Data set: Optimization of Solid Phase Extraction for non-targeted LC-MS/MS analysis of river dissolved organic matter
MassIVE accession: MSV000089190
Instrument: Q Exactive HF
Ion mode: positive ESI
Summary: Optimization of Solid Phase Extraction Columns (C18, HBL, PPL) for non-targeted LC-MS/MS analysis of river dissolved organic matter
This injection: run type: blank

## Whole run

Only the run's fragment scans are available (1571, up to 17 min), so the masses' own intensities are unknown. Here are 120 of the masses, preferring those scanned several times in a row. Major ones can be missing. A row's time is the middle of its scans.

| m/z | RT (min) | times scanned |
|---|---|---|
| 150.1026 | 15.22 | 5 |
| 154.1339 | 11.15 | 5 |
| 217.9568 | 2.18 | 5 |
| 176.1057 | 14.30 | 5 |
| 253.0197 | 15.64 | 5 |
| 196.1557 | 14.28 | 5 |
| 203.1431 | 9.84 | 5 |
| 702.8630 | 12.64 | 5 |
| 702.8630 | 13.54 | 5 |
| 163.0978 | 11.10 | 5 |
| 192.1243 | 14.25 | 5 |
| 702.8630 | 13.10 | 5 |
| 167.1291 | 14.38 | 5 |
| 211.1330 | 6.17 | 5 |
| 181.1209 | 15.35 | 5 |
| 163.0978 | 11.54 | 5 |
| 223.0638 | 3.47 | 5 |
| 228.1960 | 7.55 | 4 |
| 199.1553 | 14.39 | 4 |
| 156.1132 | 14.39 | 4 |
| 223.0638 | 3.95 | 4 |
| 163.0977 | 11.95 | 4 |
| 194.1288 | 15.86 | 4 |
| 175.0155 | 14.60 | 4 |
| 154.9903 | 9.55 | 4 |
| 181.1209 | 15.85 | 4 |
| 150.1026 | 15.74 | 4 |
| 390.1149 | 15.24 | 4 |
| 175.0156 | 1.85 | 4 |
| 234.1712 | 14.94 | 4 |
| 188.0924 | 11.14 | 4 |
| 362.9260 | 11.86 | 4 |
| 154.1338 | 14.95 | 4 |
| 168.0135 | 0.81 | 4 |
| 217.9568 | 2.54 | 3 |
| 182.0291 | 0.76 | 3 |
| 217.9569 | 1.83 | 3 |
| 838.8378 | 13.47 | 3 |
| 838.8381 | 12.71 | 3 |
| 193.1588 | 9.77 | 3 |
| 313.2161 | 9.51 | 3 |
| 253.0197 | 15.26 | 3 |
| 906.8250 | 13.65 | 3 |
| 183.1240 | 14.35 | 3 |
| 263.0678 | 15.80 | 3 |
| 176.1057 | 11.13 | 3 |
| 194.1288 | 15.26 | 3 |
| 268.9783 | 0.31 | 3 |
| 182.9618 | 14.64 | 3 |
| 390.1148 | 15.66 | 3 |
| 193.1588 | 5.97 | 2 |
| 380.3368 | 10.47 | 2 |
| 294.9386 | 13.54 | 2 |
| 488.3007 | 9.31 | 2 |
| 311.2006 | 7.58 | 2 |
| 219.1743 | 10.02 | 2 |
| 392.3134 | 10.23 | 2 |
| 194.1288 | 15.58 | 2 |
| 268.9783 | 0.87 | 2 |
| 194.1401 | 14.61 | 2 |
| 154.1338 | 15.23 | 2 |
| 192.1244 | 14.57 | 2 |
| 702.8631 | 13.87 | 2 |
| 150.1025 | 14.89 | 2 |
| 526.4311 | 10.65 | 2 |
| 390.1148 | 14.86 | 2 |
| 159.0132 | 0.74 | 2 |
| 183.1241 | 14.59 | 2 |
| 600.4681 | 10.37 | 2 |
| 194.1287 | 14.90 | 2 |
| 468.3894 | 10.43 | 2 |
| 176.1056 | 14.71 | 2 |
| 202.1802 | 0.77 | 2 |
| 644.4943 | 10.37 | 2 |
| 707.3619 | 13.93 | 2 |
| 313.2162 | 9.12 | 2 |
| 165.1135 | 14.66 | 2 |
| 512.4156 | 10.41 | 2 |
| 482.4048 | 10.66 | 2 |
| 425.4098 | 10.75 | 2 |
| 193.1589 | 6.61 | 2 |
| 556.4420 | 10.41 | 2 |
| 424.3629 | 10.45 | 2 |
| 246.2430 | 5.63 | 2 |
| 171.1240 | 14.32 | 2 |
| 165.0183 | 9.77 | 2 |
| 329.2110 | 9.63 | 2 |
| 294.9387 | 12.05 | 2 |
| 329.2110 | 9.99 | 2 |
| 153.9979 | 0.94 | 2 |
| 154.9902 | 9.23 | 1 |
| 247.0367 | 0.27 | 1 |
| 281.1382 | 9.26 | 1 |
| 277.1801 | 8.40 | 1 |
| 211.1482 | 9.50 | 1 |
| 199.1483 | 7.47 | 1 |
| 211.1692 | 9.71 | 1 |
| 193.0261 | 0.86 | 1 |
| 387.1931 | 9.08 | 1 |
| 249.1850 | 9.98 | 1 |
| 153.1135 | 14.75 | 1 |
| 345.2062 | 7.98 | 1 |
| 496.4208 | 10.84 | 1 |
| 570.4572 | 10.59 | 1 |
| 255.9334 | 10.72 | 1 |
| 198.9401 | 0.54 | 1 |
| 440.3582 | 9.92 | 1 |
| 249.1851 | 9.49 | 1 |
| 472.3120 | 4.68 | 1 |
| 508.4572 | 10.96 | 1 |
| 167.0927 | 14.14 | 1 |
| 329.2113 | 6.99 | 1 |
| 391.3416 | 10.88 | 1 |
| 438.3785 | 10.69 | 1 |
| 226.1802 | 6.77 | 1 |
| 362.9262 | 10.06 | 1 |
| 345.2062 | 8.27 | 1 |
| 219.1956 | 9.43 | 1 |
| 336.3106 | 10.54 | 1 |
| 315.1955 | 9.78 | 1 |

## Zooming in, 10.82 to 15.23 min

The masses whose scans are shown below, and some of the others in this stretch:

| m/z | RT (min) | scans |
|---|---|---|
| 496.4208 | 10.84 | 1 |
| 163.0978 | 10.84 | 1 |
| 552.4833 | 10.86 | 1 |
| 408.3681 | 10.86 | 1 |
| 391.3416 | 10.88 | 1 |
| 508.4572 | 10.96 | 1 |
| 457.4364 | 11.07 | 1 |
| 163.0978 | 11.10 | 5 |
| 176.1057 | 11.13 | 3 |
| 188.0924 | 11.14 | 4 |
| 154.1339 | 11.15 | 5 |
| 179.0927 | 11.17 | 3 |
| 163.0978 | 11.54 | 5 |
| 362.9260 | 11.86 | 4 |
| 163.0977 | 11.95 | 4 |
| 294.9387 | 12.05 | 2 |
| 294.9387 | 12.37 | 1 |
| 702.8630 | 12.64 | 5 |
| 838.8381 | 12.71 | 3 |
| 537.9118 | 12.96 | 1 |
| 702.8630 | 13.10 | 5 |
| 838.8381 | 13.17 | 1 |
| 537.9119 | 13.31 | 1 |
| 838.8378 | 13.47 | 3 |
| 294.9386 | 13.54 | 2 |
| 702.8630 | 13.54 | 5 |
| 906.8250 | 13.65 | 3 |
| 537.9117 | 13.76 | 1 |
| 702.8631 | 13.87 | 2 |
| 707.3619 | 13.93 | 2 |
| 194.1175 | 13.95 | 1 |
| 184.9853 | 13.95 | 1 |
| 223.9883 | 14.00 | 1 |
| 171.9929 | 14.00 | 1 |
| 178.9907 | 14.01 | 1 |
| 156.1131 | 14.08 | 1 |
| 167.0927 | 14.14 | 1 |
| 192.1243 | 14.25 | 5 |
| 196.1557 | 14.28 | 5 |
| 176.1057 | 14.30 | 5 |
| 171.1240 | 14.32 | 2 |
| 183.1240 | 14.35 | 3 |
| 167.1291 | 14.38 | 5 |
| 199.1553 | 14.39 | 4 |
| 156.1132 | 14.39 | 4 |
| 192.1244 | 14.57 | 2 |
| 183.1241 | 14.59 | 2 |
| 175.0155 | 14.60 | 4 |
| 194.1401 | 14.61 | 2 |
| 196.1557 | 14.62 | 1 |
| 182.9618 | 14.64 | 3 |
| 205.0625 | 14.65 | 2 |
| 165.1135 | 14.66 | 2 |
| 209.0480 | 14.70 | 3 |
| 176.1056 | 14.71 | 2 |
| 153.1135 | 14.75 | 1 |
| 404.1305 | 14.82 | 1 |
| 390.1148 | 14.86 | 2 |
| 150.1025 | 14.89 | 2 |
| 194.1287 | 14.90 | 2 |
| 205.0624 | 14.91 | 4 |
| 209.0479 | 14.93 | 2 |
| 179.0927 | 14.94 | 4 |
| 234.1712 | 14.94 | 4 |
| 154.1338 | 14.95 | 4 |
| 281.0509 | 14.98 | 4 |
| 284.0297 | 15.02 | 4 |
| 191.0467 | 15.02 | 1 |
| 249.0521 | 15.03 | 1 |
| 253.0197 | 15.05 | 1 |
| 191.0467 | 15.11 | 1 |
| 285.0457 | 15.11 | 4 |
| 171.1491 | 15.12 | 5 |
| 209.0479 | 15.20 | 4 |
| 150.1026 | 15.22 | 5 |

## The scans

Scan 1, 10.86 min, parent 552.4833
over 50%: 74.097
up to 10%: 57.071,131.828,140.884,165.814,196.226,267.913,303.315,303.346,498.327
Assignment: By mass alone: 74.097 C4H12N+, 57.071 C4H9+.

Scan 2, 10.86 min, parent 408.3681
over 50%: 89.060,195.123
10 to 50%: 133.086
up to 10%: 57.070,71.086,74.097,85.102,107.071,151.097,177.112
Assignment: [M+NH4]+ of C22H46O5; a weak lead is 2-[2-[2-(2-tetradecoxyethoxy)ethoxy]ethoxy]ethanol, CCCCCCCCCCCCCCOCCOCCOCCOCCO or something close to it. Likely class: Organooxygen compounds.
Peak formulas, by exact mass:
m/z 195.123 C8H19O5+
m/z 151.097 C6H15O4+
m/z 107.071 C4H11O3+
m/z 57.070 C4H9+

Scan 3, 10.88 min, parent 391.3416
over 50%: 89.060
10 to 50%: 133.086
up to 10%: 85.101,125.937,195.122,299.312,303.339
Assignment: Comes out with scan 2, and together they fit one molecule, C22H46O5, as [M+NH4]+ there and [M+H]+ here. Likely 2-[2-[2-(2-tetradecoxyethoxy)ethoxy]ethoxy]ethanol, CCCCCCCCCCCCCCOCCOCCOCCOCCO or a close isomer (C22H46O5, [M+H]+). Likely class: Organooxygen compounds.
Peak formulas, by exact mass:
m/z 195.122 C8H19O5+
m/z 85.101 C6H13+

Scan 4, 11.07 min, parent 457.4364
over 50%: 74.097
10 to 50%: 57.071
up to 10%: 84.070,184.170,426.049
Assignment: Candidate ion formulas, none certain: C27H57N2O3+, score 0.50. By mass alone: 74.097 C4H12N+.

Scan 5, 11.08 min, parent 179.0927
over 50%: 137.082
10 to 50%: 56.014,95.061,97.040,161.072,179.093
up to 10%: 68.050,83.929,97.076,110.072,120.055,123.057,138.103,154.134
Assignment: C8H11N4O+; most likely C8H10N4O as [M+H]+. No structure assigned.
Peak formulas, by exact mass:
m/z 179.093 precursor
m/z 137.082 C6H9N4+
m/z 110.072 C5H8N3+
m/z 97.076 C5H9N2+
m/z 97.040 C4H5N2O+
m/z 95.061 C5H7N2+
m/z 68.050 C4H6N+
m/z 56.014 C2H2NO+

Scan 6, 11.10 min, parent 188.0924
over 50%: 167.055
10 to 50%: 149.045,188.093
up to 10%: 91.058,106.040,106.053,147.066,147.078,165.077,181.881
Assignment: Likely siloxane background ion.

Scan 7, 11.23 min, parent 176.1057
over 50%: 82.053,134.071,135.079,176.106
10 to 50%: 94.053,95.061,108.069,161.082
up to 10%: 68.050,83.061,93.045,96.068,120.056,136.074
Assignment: By mass alone: 134.071 C7H8N3+, 120.056 C6H6N3+, 68.050 C4H6N+.

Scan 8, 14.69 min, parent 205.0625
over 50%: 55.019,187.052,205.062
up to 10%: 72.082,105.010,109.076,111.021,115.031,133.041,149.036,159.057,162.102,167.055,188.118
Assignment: Candidate ion formulas, none certain: C8H14O4P+, score 0.46; C9H14ClO3+, score 0.13; C13H10NaO+, score 0.12. Precursor loses H2O to 187.052. By mass alone: 55.019 C3H3O+.

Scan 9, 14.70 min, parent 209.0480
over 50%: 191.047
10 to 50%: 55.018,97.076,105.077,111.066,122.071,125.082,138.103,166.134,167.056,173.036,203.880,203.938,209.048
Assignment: By mass alone: 122.071 C6H8N3+, 111.066 C4H7N4+, 97.076 C5H9N2+, 55.018 C3H3O+.

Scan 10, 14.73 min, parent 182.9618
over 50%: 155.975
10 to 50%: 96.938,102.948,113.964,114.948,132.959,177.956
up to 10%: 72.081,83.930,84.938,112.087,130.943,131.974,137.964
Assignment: Likely inorganic or metal-containing ion.

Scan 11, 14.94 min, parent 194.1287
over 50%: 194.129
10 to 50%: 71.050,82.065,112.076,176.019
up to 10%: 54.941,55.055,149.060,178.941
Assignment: C10H16N3O+; most likely C10H15N3O as [M+H]+. No structure assigned.
Peak formulas, by exact mass:
m/z 194.129 precursor
m/z 112.076 C6H10NO+
m/z 82.065 C5H8N+
m/z 71.050 C4H7O+
m/z 55.055 C4H7+
Possible structures for C10H15N3O [M+H]+ (probability):
Sabcomeline, CON=C(C#N)C1CN2CCC1CC2: 0.17
3-[2-cyanoethyl(4-oxobutyl)amino]propanenitrile, N#CCCN(CCC#N)CCCC=O: 0.04
not listed: 0.79

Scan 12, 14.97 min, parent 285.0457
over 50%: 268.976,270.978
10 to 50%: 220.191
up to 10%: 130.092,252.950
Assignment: Likely inorganic or metal-containing ion. This scan alone may not settle the call.

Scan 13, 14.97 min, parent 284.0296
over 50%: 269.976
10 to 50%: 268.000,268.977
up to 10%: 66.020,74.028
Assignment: Likely inorganic or metal-containing ion.

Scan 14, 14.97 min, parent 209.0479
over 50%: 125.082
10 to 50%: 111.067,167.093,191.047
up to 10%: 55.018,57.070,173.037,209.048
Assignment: By mass alone: 111.067 C4H7N4+.

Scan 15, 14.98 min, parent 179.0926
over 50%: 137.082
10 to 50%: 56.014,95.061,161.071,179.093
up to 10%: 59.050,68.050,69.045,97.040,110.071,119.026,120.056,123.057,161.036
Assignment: C8H11N4O+; most likely C8H10N4O as [M+H]+. No structure assigned.
Peak formulas, by exact mass:
m/z 179.093 precursor
m/z 137.082 C6H9N4+
m/z 120.056 C6H6N3+
m/z 97.040 C4H5N2O+
m/z 95.061 C5H7N2+
m/z 69.045 C3H5N2+
m/z 68.050 C4H6N+
m/z 56.014 C2H2NO+

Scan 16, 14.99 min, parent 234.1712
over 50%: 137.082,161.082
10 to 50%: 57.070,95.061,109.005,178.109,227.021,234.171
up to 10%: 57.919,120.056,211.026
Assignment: C12H20N5+; most likely C12H19N5 as [M+H]+. No structure assigned.
Peak formulas, by exact mass:
m/z 234.171 precursor
m/z 178.109 C8H12N5+
m/z 161.082 C8H9N4+
m/z 137.082 C6H9N4+
m/z 120.056 C6H6N3+
m/z 95.061 C5H7N2+
m/z 57.070 C4H9+

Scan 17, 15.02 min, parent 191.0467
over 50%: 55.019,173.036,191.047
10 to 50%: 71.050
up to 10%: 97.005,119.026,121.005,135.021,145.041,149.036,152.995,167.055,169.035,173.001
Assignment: Ion formula probably C7H12O4P+.
Peak formulas, by exact mass:
m/z 191.047 precursor
m/z 173.036 C7H10O3P+
m/z 149.036 C5H10O3P+
m/z 135.021 C4H8O3P+
m/z 121.005 C3H6O3P+
m/z 97.005 CH6O3P+
m/z 71.050 C4H7O+
m/z 55.019 C3H3O+

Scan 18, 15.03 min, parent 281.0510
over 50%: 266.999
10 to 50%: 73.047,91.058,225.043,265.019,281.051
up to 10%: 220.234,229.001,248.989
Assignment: Likely siloxane background ion.

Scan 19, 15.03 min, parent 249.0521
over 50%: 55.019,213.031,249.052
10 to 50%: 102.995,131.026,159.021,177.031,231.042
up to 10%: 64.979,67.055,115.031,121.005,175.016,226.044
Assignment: Ion formula probably C9H14O6P+.
Peak formulas, by exact mass:
m/z 249.052 precursor
m/z 231.042 C9H12O5P+
m/z 213.031 C9H10O4P+
m/z 177.031 C6H10O4P+
m/z 175.016 C6H8O4P+
m/z 159.021 C6H8O3P+
m/z 121.005 C3H6O3P+
m/z 67.055 C5H7+
m/z 55.019 C3H3O+

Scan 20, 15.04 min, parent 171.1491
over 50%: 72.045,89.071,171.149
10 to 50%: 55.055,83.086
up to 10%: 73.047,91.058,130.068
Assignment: C9H19N2O+; most likely C9H18N2O as [M+H]+. No structure assigned.
Peak formulas, by exact mass:
m/z 171.149 precursor
m/z 89.071 C3H9N2O+
m/z 83.086 C6H11+
m/z 72.045 C3H6NO+
m/z 55.055 C4H7+
Possible structures for C9H18N2O [M+H]+ (probability):
3-Cyclohexyl-1,1-dimethylurea, CN(C)C(=O)NC1CCCCC1: 0.14
not listed: 0.86

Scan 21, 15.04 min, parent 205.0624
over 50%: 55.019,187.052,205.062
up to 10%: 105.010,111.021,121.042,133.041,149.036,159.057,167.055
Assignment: Candidate ion formulas, none certain: C8H14O4P+, score 0.48; C13H10NaO+, score 0.17; C9H14ClO3+, score 0.10. Precursor loses H2O to 187.052, CH2O2 to 159.057. By mass alone: 55.019 C3H3O+.

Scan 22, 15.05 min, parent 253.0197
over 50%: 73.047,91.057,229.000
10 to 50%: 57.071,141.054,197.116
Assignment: Likely iron adduct ion: FeC7H17O4S+. This scan alone may not settle the call.

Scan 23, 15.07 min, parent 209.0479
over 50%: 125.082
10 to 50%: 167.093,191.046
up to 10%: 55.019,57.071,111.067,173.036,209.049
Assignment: By mass alone: 111.067 C4H7N4+.

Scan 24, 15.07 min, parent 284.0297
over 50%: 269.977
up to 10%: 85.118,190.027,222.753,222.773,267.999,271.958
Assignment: Likely inorganic or metal-containing ion.

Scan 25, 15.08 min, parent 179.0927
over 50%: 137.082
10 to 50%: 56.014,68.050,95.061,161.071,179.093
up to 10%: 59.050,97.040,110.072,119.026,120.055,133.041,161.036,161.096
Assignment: C8H11N4O+; most likely C8H10N4O as [M+H]+. No structure assigned.
Peak formulas, by exact mass:
m/z 179.093 precursor
m/z 137.082 C6H9N4+
m/z 120.055 C6H6N3+
m/z 110.072 C5H8N3+
m/z 97.040 C4H5N2O+
m/z 95.061 C5H7N2+
m/z 68.050 C4H6N+
m/z 56.014 C2H2NO+

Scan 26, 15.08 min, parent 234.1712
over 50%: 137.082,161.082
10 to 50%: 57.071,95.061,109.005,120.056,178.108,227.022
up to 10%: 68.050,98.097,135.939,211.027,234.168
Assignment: C12H20N5+; most likely C12H19N5 as [M+H]+. No structure assigned.
Peak formulas, by exact mass:
m/z 178.108 C8H12N5+
m/z 161.082 C8H9N4+
m/z 137.082 C6H9N4+
m/z 120.056 C6H6N3+
m/z 98.097 C6H12N+
m/z 95.061 C5H7N2+
m/z 68.050 C4H6N+
m/z 57.071 C4H9+

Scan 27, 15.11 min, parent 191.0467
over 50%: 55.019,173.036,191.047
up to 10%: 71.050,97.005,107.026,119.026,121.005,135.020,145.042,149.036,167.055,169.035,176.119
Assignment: Ion formula probably C7H12O4P+.
Peak formulas, by exact mass:
m/z 191.047 precursor
m/z 173.036 C7H10O3P+
m/z 149.036 C5H10O3P+
m/z 135.020 C4H8O3P+
m/z 121.005 C3H6O3P+
m/z 97.005 CH6O3P+
m/z 71.050 C4H7O+
m/z 55.019 C3H3O+

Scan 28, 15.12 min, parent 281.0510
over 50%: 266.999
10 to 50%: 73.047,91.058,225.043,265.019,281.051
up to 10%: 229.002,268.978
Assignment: Likely siloxane background ion.

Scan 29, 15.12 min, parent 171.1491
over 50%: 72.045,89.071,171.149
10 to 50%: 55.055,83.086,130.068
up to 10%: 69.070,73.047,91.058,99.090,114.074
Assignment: C9H19N2O+; most likely C9H18N2O as [M+H]+. No structure assigned.
Peak formulas, by exact mass:
m/z 171.149 precursor
m/z 89.071 C3H9N2O+
m/z 83.086 C6H11+
m/z 72.045 C3H6NO+
m/z 55.055 C4H7+
Possible structures for C9H18N2O [M+H]+ (probability):
3-Cyclohexyl-1,1-dimethylurea, CN(C)C(=O)NC1CCCCC1: 0.14
not listed: 0.86

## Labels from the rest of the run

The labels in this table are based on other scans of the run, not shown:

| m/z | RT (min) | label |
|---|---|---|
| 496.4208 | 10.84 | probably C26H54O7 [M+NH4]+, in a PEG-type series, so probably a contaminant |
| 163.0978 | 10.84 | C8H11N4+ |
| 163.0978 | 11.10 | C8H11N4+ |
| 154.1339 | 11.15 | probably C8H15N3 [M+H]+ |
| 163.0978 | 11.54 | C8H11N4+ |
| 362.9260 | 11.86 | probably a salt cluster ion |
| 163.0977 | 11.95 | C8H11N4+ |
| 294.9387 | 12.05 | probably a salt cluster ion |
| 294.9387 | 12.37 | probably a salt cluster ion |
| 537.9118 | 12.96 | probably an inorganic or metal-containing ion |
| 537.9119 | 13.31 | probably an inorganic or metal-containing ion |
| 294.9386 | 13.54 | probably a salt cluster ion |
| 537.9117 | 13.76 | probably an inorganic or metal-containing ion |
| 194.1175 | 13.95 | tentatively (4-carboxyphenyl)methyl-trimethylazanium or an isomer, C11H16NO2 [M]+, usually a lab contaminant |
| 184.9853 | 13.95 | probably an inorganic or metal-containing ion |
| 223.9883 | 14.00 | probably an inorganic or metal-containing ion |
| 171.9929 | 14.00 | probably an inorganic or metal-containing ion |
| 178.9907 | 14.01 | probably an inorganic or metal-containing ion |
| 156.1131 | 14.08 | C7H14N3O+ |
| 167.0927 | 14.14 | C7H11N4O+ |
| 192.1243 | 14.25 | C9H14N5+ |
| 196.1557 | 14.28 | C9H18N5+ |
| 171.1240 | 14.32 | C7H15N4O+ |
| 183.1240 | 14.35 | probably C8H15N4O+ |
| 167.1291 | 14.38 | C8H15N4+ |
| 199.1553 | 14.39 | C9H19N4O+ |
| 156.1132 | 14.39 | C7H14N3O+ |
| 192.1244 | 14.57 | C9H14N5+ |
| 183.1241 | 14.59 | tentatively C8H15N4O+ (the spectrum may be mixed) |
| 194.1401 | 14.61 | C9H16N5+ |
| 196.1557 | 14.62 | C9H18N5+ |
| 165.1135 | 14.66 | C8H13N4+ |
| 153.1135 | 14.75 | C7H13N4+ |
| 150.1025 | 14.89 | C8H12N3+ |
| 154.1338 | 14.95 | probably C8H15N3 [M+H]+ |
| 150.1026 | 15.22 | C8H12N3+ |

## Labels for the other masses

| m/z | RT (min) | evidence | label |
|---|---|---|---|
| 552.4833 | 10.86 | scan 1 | unknown |
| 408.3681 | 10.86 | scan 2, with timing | probably [M+NH4]+ of the molecule that gives 391.3416 (C22H46O5), usually a lab contaminant |
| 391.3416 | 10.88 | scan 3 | likely 2-[2-[2-(2-tetradecoxyethoxy)ethoxy]ethoxy]ethanol or an isomer, C22H46O5 [M+H]+, usually a lab contaminant |
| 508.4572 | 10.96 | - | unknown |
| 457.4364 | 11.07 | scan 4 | unknown |
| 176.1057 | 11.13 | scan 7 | unknown |
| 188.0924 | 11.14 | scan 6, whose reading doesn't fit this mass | unknown |
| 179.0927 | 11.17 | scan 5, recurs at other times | probably C8H10N4O [M+H]+ (perhaps background, or a peak's tail) |
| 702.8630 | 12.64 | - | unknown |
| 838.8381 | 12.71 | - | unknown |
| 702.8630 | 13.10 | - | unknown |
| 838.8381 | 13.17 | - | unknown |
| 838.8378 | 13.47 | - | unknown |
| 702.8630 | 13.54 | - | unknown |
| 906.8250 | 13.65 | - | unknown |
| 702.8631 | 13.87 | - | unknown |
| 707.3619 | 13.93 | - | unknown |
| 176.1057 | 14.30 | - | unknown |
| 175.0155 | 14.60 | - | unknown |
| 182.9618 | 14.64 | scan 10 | probably an inorganic or metal-containing ion |
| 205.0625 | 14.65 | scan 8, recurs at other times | unknown (perhaps background, or a peak's tail) |
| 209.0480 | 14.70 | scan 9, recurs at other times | unknown (perhaps background, or a peak's tail) |
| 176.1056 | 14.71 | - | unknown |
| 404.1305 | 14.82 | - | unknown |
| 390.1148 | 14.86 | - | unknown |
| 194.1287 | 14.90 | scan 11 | probably C10H15N3O [M+H]+ |
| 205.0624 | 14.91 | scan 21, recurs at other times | unknown (perhaps background, or a peak's tail) |
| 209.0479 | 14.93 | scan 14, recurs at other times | unknown (perhaps background, or a peak's tail) |
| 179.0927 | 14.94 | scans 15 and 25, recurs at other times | probably C8H10N4O [M+H]+ (perhaps background, or a peak's tail) |
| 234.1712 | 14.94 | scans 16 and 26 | probably C12H19N5 [M+H]+ |
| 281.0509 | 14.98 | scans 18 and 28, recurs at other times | probably a siloxane background ion (perhaps background, or a peak's tail) |
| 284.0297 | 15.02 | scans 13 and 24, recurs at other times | probably an inorganic or metal-containing ion (perhaps background, or a peak's tail) |
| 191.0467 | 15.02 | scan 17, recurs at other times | tentatively C7H12O4P+ (perhaps background, or a peak's tail) |
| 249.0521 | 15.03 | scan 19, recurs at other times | tentatively C9H14O6P+ (perhaps background, or a peak's tail) |
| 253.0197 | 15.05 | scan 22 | probably an iron adduct ion |
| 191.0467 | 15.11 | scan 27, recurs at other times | tentatively C7H12O4P+ (perhaps background, or a peak's tail) |
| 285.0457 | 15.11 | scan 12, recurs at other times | probably an inorganic or metal-containing ion (perhaps background, or a peak's tail) |
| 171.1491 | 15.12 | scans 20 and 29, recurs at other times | probably C9H18N2O [M+H]+ (perhaps background, or a peak's tail) |
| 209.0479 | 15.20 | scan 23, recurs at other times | unknown (perhaps background, or a peak's tail) |

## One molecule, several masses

- At 10.88 min, 2 masses probably come from one molecule, likely 2-[2-[2-(2-tetradecoxyethoxy)ethoxy]ethoxy]ethanol or an isomer (C22H46O5), usually a lab contaminant: 391.3416 [M+H]+ and 408.3681 [M+NH4]+.